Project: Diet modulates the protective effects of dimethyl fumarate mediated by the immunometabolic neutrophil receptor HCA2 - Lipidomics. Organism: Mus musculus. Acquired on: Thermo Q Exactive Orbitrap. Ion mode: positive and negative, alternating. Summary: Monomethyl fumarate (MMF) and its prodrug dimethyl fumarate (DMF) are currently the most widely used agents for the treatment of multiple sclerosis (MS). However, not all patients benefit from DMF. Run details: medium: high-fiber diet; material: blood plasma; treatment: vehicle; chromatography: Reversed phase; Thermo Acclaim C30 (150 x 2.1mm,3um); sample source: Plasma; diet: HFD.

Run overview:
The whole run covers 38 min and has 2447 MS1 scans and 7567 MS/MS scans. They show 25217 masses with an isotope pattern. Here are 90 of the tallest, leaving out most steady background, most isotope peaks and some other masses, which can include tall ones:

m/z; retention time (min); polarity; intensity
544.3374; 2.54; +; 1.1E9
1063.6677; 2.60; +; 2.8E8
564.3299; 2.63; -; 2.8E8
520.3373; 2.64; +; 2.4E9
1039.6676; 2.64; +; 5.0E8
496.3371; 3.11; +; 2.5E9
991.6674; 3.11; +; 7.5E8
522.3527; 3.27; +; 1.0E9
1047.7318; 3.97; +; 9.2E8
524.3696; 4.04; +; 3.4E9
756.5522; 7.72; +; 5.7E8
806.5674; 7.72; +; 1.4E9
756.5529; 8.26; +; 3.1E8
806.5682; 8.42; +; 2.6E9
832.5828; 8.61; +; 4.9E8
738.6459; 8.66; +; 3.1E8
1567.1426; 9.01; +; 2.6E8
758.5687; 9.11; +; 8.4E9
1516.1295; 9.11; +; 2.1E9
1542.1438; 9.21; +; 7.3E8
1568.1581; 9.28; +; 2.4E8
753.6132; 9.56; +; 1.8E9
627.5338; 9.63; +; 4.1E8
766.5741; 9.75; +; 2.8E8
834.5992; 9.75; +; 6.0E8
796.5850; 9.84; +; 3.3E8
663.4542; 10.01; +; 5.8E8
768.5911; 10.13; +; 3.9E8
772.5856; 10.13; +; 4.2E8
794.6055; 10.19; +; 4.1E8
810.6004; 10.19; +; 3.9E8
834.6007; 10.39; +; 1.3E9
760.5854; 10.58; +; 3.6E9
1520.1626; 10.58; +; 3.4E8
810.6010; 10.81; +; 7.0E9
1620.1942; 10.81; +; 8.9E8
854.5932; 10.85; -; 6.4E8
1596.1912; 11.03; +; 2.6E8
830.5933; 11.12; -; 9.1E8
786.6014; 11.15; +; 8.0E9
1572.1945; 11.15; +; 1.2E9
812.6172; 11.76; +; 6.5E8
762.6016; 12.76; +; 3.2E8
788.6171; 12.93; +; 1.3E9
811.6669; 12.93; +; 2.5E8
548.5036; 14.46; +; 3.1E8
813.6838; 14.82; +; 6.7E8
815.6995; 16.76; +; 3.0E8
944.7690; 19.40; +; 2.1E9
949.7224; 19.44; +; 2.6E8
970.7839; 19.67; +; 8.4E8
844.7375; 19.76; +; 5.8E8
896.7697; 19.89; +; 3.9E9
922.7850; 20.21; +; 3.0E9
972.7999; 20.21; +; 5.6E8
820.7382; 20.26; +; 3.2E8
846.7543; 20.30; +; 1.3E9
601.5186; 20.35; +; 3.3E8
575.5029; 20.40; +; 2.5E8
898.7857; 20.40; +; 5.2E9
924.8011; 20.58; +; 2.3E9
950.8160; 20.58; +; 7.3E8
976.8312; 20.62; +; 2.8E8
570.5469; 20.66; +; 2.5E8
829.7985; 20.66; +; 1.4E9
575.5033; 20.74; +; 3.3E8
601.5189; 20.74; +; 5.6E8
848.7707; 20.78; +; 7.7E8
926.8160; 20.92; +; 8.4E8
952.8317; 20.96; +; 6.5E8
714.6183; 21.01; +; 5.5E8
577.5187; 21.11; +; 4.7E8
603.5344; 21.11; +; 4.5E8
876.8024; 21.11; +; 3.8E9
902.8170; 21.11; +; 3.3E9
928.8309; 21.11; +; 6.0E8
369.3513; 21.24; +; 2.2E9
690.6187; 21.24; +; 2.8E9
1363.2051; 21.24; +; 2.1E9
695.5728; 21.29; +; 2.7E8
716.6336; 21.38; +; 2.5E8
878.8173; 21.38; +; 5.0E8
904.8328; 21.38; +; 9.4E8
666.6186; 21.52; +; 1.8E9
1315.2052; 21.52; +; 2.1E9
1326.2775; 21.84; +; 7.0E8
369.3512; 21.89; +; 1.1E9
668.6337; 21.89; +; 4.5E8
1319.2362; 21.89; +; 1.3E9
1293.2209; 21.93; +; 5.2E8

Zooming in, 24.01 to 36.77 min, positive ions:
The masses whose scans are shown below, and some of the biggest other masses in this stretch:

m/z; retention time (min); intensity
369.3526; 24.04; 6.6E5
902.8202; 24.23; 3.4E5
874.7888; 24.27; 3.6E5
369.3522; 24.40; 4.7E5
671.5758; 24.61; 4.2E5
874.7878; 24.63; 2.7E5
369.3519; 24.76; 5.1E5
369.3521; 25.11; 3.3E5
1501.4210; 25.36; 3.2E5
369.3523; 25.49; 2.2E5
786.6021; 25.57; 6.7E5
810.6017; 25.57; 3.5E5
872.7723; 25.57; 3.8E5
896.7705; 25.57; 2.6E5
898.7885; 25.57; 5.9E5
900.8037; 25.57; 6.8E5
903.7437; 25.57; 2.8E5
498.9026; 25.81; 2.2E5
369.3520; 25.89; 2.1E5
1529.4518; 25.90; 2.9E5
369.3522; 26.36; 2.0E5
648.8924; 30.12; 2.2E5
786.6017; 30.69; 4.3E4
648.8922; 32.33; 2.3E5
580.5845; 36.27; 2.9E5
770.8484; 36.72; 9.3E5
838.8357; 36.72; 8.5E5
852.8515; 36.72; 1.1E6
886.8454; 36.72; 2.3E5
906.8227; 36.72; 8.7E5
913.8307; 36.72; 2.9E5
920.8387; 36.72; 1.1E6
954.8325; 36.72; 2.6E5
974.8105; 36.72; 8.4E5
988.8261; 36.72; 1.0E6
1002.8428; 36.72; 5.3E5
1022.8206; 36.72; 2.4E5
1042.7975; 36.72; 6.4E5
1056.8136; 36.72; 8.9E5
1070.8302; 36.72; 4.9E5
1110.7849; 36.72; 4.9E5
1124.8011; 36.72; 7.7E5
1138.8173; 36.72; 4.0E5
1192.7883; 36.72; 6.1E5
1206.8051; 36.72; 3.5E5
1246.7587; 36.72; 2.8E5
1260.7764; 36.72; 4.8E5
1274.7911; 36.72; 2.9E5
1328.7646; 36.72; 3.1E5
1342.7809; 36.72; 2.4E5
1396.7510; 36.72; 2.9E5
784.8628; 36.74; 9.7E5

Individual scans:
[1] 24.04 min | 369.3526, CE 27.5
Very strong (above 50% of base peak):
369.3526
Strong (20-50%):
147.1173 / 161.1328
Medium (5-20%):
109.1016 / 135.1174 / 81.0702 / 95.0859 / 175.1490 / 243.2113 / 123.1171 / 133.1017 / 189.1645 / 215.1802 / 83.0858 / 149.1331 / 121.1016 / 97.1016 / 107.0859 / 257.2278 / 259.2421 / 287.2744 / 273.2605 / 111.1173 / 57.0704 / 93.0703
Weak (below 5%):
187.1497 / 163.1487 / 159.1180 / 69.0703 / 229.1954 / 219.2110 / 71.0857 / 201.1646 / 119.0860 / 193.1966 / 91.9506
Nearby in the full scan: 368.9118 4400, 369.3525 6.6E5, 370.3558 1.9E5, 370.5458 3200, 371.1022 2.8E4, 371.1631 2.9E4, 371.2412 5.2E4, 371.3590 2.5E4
The ion is C27H45+. Confidence 1.00.
Assigned peaks:
369.3526 = C27H45+ precursor
287.2744 = C21H35+ (C6H10 lost)
273.2605 = C20H33+ (C7H12 lost)
259.2421 = C19H31+
257.2278 = C19H29+
243.2113 = C18H27+
229.1954 = C17H25+
219.2110 = C16H27+
215.1802 = C16H23+
201.1646 = C15H21+
193.1966 = C14H25+
189.1645 = C14H21+
187.1497 = C14H19+
175.1490 = C13H19+
163.1487 = C12H19+
161.1328 = C12H17+
159.1180 = C12H15+
149.1331 = C11H17+
147.1173 = C11H15+
135.1174 = C10H15+
133.1017 = C10H13+
123.1171 = C9H15+
121.1016 = C9H13+
119.0860 = C9H11+
111.1173 = C8H15+
109.1016 = C8H13+
107.0859 = C8H11+
97.1016 = C7H13+
95.0859 = C7H11+
93.0703 = C7H9+
83.0858 = C6H11+
81.0702 = C6H9+
71.0857 = C5H11+
69.0703 = C5H9+
57.0704 = C4H9+

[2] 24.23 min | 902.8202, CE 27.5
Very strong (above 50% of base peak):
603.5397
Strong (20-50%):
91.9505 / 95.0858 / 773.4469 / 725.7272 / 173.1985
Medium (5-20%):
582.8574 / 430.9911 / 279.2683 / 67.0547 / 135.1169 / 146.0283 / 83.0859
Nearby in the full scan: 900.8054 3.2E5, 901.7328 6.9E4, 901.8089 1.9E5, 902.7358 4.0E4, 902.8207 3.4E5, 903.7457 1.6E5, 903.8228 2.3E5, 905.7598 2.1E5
The ion is C57H108NO6+. Confidence 0.98.
Assigned peaks:
603.5397 = C39H71O4+
279.2683 = C19H35O+
135.1169 = C10H15+
95.0858 = C7H11+
83.0859 = C6H11+
67.0547 = C5H7+

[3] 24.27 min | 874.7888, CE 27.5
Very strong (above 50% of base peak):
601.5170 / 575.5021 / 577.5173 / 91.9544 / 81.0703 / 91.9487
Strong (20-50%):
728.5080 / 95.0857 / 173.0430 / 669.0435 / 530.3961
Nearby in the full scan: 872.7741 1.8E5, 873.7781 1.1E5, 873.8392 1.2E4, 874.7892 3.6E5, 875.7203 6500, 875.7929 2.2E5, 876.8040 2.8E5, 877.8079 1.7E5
triacylglycerol; TG 52:3; C55H100O6; [M+NH4]+.
Assigned peaks:
601.5170 = C39H69O4+
577.5173 = C37H69O4+
575.5021 = C37H67O4+
95.0857 = C7H11+
81.0703 = C6H9+

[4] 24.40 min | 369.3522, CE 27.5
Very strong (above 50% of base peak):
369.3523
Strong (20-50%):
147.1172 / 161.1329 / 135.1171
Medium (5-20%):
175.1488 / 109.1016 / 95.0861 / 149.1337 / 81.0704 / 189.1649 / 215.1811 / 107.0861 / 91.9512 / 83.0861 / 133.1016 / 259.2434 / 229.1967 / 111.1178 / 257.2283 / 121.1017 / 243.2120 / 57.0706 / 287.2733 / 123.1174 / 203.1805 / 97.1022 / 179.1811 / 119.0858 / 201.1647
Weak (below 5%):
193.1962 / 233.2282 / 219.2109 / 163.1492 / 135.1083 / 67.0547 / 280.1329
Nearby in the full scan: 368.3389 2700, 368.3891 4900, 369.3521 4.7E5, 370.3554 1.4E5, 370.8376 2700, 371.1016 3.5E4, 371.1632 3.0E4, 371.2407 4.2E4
The ion is C27H45+. Confidence 1.00. Likely class: Steroids and steroid derivatives.
Assigned peaks:
369.3523 = C27H45+ precursor
287.2733 = C21H35+ (C6H10 lost)
259.2434 = C19H31+
257.2283 = C19H29+
243.2120 = C18H27+
233.2282 = C17H29+
229.1967 = C17H25+
219.2109 = C16H27+
215.1811 = C16H23+
203.1805 = C15H23+
201.1647 = C15H21+
193.1962 = C14H25+
189.1649 = C14H21+
179.1811 = C13H23+
175.1488 = C13H19+
163.1492 = C12H19+
161.1329 = C12H17+
149.1337 = C11H17+
147.1172 = C11H15+
135.1171 = C10H15+
133.1016 = C10H13+
123.1174 = C9H15+
121.1017 = C9H13+
119.0858 = C9H11+
111.1178 = C8H15+
109.1016 = C8H13+
107.0861 = C8H11+
97.1022 = C7H13+
95.0861 = C7H11+
83.0861 = C6H11+
81.0704 = C6H9+
67.0547 = C5H7+
57.0706 = C4H9+

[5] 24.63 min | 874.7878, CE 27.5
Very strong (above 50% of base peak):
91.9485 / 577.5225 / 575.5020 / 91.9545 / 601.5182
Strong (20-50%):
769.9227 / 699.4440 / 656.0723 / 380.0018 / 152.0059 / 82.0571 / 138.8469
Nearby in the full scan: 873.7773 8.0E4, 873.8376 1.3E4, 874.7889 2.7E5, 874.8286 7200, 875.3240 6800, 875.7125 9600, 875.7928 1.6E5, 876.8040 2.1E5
Level 3: TG 52:3 | C55H100O6 | [M+NH4]+.
Assigned peaks:
601.5182 = C39H69O4+
577.5225 = C37H69O4+
575.5020 = C37H67O4+

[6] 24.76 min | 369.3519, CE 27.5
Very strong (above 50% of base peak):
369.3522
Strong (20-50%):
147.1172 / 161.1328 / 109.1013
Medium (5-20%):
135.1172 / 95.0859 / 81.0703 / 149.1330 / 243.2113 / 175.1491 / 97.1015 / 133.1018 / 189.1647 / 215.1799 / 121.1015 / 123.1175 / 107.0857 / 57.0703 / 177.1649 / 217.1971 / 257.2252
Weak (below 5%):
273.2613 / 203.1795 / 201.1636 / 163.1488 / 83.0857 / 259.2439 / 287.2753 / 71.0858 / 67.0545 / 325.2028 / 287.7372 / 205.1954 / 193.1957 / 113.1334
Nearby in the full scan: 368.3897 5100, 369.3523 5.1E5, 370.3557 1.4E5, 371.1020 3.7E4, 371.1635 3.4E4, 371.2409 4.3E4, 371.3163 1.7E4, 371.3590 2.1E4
The ion is C27H45+. Confidence 1.00.
Assigned peaks:
369.3522 = C27H45+ precursor
287.2753 = C21H35+ (C6H10 lost)
259.2439 = C19H31+
243.2113 = C18H27+
217.1971 = C16H25+
215.1799 = C16H23+
205.1954 = C15H25+
203.1795 = C15H23+
201.1636 = C15H21+
193.1957 = C14H25+
189.1647 = C14H21+
177.1649 = C13H21+
175.1491 = C13H19+
163.1488 = C12H19+
161.1328 = C12H17+
149.1330 = C11H17+
147.1172 = C11H15+
135.1172 = C10H15+
133.1018 = C10H13+
123.1175 = C9H15+
121.1015 = C9H13+
113.1334 = C8H17+
109.1013 = C8H13+
107.0857 = C8H11+
97.1015 = C7H13+
95.0859 = C7H11+
83.0857 = C6H11+
81.0703 = C6H9+
71.0858 = C5H11+
67.0545 = C5H7+
57.0703 = C4H9+

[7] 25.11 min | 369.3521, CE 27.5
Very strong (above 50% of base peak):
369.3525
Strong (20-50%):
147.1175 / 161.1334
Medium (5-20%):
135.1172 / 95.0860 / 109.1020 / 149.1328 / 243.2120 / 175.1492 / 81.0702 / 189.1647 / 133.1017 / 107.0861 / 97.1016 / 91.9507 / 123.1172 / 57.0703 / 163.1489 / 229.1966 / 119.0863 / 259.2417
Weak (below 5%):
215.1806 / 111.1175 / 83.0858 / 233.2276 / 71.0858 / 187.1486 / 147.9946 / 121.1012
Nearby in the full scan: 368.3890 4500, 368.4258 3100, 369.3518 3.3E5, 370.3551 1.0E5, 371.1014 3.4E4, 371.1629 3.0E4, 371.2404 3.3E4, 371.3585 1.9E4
The ion is C27H45+. Confidence 1.00.
Assigned peaks:
369.3525 = C27H45+ precursor
259.2417 = C19H31+
243.2120 = C18H27+
233.2276 = C17H29+
229.1966 = C17H25+
215.1806 = C16H23+
189.1647 = C14H21+
187.1486 = C14H19+
175.1492 = C13H19+
163.1489 = C12H19+
161.1334 = C12H17+
149.1328 = C11H17+
147.1175 = C11H15+
135.1172 = C10H15+
133.1017 = C10H13+
123.1172 = C9H15+
121.1012 = C9H13+
119.0863 = C9H11+
111.1175 = C8H15+
109.1020 = C8H13+
107.0861 = C8H11+
97.1016 = C7H13+
95.0860 = C7H11+
83.0858 = C6H11+
81.0702 = C6H9+
71.0858 = C5H11+
57.0703 = C4H9+

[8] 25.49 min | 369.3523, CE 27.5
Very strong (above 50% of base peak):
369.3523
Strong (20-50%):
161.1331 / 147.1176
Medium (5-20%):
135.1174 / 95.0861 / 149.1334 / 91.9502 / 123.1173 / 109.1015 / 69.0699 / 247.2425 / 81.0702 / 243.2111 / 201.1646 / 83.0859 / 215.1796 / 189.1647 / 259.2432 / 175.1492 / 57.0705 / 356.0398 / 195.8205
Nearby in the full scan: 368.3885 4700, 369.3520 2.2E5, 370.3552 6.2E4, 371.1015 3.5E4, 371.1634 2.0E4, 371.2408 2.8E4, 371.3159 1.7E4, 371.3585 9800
The ion is C27H45+. Confidence 1.00.
Assigned peaks:
369.3523 = C27H45+ precursor
259.2432 = C19H31+
247.2425 = C18H31+
243.2111 = C18H27+
215.1796 = C16H23+
201.1646 = C15H21+
189.1647 = C14H21+
175.1492 = C13H19+
161.1331 = C12H17+
149.1334 = C11H17+
147.1176 = C11H15+
135.1174 = C10H15+
123.1173 = C9H15+
109.1015 = C8H13+
95.0861 = C7H11+
83.0859 = C6H11+
81.0702 = C6H9+
69.0699 = C5H9+
57.0705 = C4H9+

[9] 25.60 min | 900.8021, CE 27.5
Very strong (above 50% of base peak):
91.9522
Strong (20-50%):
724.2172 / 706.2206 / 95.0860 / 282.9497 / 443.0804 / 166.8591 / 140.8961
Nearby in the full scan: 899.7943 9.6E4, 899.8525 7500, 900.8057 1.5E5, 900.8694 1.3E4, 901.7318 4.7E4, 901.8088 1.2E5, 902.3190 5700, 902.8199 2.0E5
Best ion formula, uncertain: C57H106NO6+. Much of the strong signal is not assigned to this ion.

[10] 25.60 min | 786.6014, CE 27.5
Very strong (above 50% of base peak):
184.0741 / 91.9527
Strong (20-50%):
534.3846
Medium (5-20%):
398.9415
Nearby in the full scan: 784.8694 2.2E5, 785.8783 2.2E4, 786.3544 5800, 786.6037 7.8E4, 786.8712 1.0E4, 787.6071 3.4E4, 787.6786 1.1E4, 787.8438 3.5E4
The ion is C44H85NO8P+. Much of the strong signal is not assigned to this ion.

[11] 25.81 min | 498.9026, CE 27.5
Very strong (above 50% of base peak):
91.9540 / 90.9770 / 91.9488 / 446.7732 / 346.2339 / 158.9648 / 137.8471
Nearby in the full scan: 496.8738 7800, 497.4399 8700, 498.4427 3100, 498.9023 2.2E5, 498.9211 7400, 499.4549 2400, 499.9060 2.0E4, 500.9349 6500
Likely salt cluster ion. Confidence 0.65.

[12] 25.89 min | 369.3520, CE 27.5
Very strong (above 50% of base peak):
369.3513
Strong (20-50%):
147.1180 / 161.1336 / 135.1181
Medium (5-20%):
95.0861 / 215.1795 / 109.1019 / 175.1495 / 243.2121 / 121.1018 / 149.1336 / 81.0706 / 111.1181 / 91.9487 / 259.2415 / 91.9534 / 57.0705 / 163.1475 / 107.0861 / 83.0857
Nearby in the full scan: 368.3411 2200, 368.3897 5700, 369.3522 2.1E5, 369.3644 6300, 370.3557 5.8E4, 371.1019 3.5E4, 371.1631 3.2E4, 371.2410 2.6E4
The ion is C27H45+. Confidence 1.00. Likely class: Steroids and steroid derivatives.
Assigned peaks:
369.3513 = C27H45+ precursor
259.2415 = C19H31+
243.2121 = C18H27+
215.1795 = C16H23+
175.1495 = C13H19+
163.1475 = C12H19+
161.1336 = C12H17+
149.1336 = C11H17+
147.1180 = C11H15+
135.1181 = C10H15+
121.1018 = C9H13+
111.1181 = C8H15+
109.1019 = C8H13+
107.0861 = C8H11+
95.0861 = C7H11+
83.0857 = C6H11+
81.0706 = C6H9+
57.0705 = C4H9+

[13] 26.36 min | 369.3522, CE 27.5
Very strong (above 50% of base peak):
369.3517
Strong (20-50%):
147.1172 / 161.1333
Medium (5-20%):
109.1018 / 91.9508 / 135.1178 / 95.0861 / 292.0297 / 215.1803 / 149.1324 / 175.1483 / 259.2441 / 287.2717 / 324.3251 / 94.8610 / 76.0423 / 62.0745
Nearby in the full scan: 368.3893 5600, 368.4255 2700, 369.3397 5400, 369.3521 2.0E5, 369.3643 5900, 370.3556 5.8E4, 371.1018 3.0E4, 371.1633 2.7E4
The ion is C27H45+. Confidence 0.94.
Assigned peaks:
369.3517 = C27H45+ precursor
259.2441 = C19H31+
215.1803 = C16H23+
175.1483 = C13H19+
161.1333 = C12H17+
149.1324 = C11H17+
147.1172 = C11H15+
135.1178 = C10H15+
109.1018 = C8H13+
95.0861 = C7H11+

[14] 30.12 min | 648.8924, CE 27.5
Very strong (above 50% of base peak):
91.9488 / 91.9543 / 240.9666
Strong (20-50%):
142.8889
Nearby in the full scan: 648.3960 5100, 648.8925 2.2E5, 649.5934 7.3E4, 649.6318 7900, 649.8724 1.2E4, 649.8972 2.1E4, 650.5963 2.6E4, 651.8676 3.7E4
Likely inorganic or metal-containing ion. Confidence 0.80.

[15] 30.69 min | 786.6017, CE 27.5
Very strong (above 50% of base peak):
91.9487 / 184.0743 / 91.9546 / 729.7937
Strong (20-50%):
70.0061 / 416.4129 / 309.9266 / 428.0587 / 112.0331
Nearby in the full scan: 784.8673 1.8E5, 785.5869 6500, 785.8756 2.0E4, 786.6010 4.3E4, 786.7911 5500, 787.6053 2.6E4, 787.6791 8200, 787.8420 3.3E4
Fragments are those of a phosphatidylcholine. Mass fits PC 36:2, C44H84NO8P, as [M+H]+.
Assigned peaks:
416.4129 = C25H54NO3+
184.0743 = C5H15NO4P+

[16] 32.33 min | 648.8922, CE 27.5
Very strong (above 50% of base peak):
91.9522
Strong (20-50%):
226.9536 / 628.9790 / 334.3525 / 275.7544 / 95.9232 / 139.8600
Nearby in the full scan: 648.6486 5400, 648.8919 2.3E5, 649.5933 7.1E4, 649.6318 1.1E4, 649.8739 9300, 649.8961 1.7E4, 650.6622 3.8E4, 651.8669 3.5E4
Likely inorganic or metal-containing ion. Confidence 0.65.

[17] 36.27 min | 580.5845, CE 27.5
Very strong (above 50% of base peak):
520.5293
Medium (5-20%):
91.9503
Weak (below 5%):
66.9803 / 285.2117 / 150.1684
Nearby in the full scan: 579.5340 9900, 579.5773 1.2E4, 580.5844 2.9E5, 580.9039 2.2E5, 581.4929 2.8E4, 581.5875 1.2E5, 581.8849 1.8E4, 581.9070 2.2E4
Likely inorganic or metal-containing ion. Confidence 0.65.

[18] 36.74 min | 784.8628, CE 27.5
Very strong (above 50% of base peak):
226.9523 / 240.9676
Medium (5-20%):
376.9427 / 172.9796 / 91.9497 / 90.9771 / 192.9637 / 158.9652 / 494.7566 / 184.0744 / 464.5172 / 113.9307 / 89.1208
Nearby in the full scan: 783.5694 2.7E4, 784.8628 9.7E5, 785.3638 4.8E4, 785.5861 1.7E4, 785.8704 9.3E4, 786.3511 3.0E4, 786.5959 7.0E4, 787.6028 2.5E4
Reads as salt cluster ion (C12H13O22Na12+). Confidence 0.74.

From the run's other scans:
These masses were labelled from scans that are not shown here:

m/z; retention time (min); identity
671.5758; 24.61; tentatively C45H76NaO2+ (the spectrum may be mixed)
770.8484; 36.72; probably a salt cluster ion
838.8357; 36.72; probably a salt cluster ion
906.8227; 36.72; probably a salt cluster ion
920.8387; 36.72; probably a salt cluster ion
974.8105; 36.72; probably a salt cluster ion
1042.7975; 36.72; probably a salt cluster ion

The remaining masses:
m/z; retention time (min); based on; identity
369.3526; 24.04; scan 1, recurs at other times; C27H45+ (perhaps background, or a peak's tail)
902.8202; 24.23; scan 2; C57H108NO6+
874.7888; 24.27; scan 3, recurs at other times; TG 52:3, C55H100O6 [M+NH4]+ (perhaps background, or a peak's tail)
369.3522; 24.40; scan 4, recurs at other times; C27H45+ (perhaps background, or a peak's tail)
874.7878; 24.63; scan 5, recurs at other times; TG 52:3, C55H100O6 [M+NH4]+ (perhaps background, or a peak's tail)
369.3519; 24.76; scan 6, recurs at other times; C27H45+ (perhaps background, or a peak's tail)
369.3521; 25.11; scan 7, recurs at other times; C27H45+ (perhaps background, or a peak's tail)
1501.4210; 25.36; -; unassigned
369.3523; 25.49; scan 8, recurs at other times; C27H45+ (perhaps background, or a peak's tail)
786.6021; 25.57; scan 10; probably C44H85NO8P+ (the spectrum may be mixed)
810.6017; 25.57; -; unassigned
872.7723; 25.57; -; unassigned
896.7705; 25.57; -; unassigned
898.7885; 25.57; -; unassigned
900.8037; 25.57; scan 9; tentatively C57H106NO6+ (the spectrum may be mixed)
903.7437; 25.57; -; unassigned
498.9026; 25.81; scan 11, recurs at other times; probably a salt cluster ion (perhaps background, or a peak's tail)
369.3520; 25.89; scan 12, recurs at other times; C27H45+ (perhaps background, or a peak's tail)
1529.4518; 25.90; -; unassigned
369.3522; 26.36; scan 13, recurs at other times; C27H45+ (perhaps background, or a peak's tail)
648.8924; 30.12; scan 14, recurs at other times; probably an inorganic or metal-containing ion (perhaps background, or a peak's tail)
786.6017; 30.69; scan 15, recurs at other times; PC 36:2, C44H84NO8P [M+H]+ (perhaps background, or a peak's tail)
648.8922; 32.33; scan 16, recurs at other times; probably an inorganic or metal-containing ion (perhaps background, or a peak's tail)
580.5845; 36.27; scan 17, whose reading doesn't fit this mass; unassigned
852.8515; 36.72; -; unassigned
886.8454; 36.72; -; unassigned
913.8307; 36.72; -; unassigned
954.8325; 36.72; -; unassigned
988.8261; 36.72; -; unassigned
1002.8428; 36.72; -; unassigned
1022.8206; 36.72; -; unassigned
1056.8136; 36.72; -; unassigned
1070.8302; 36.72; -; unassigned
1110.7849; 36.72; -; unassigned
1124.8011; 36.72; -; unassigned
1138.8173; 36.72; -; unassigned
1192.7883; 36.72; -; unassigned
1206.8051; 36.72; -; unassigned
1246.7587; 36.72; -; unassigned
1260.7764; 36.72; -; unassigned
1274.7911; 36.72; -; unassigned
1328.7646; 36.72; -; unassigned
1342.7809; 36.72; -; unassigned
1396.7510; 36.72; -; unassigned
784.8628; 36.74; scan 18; probably a salt cluster ion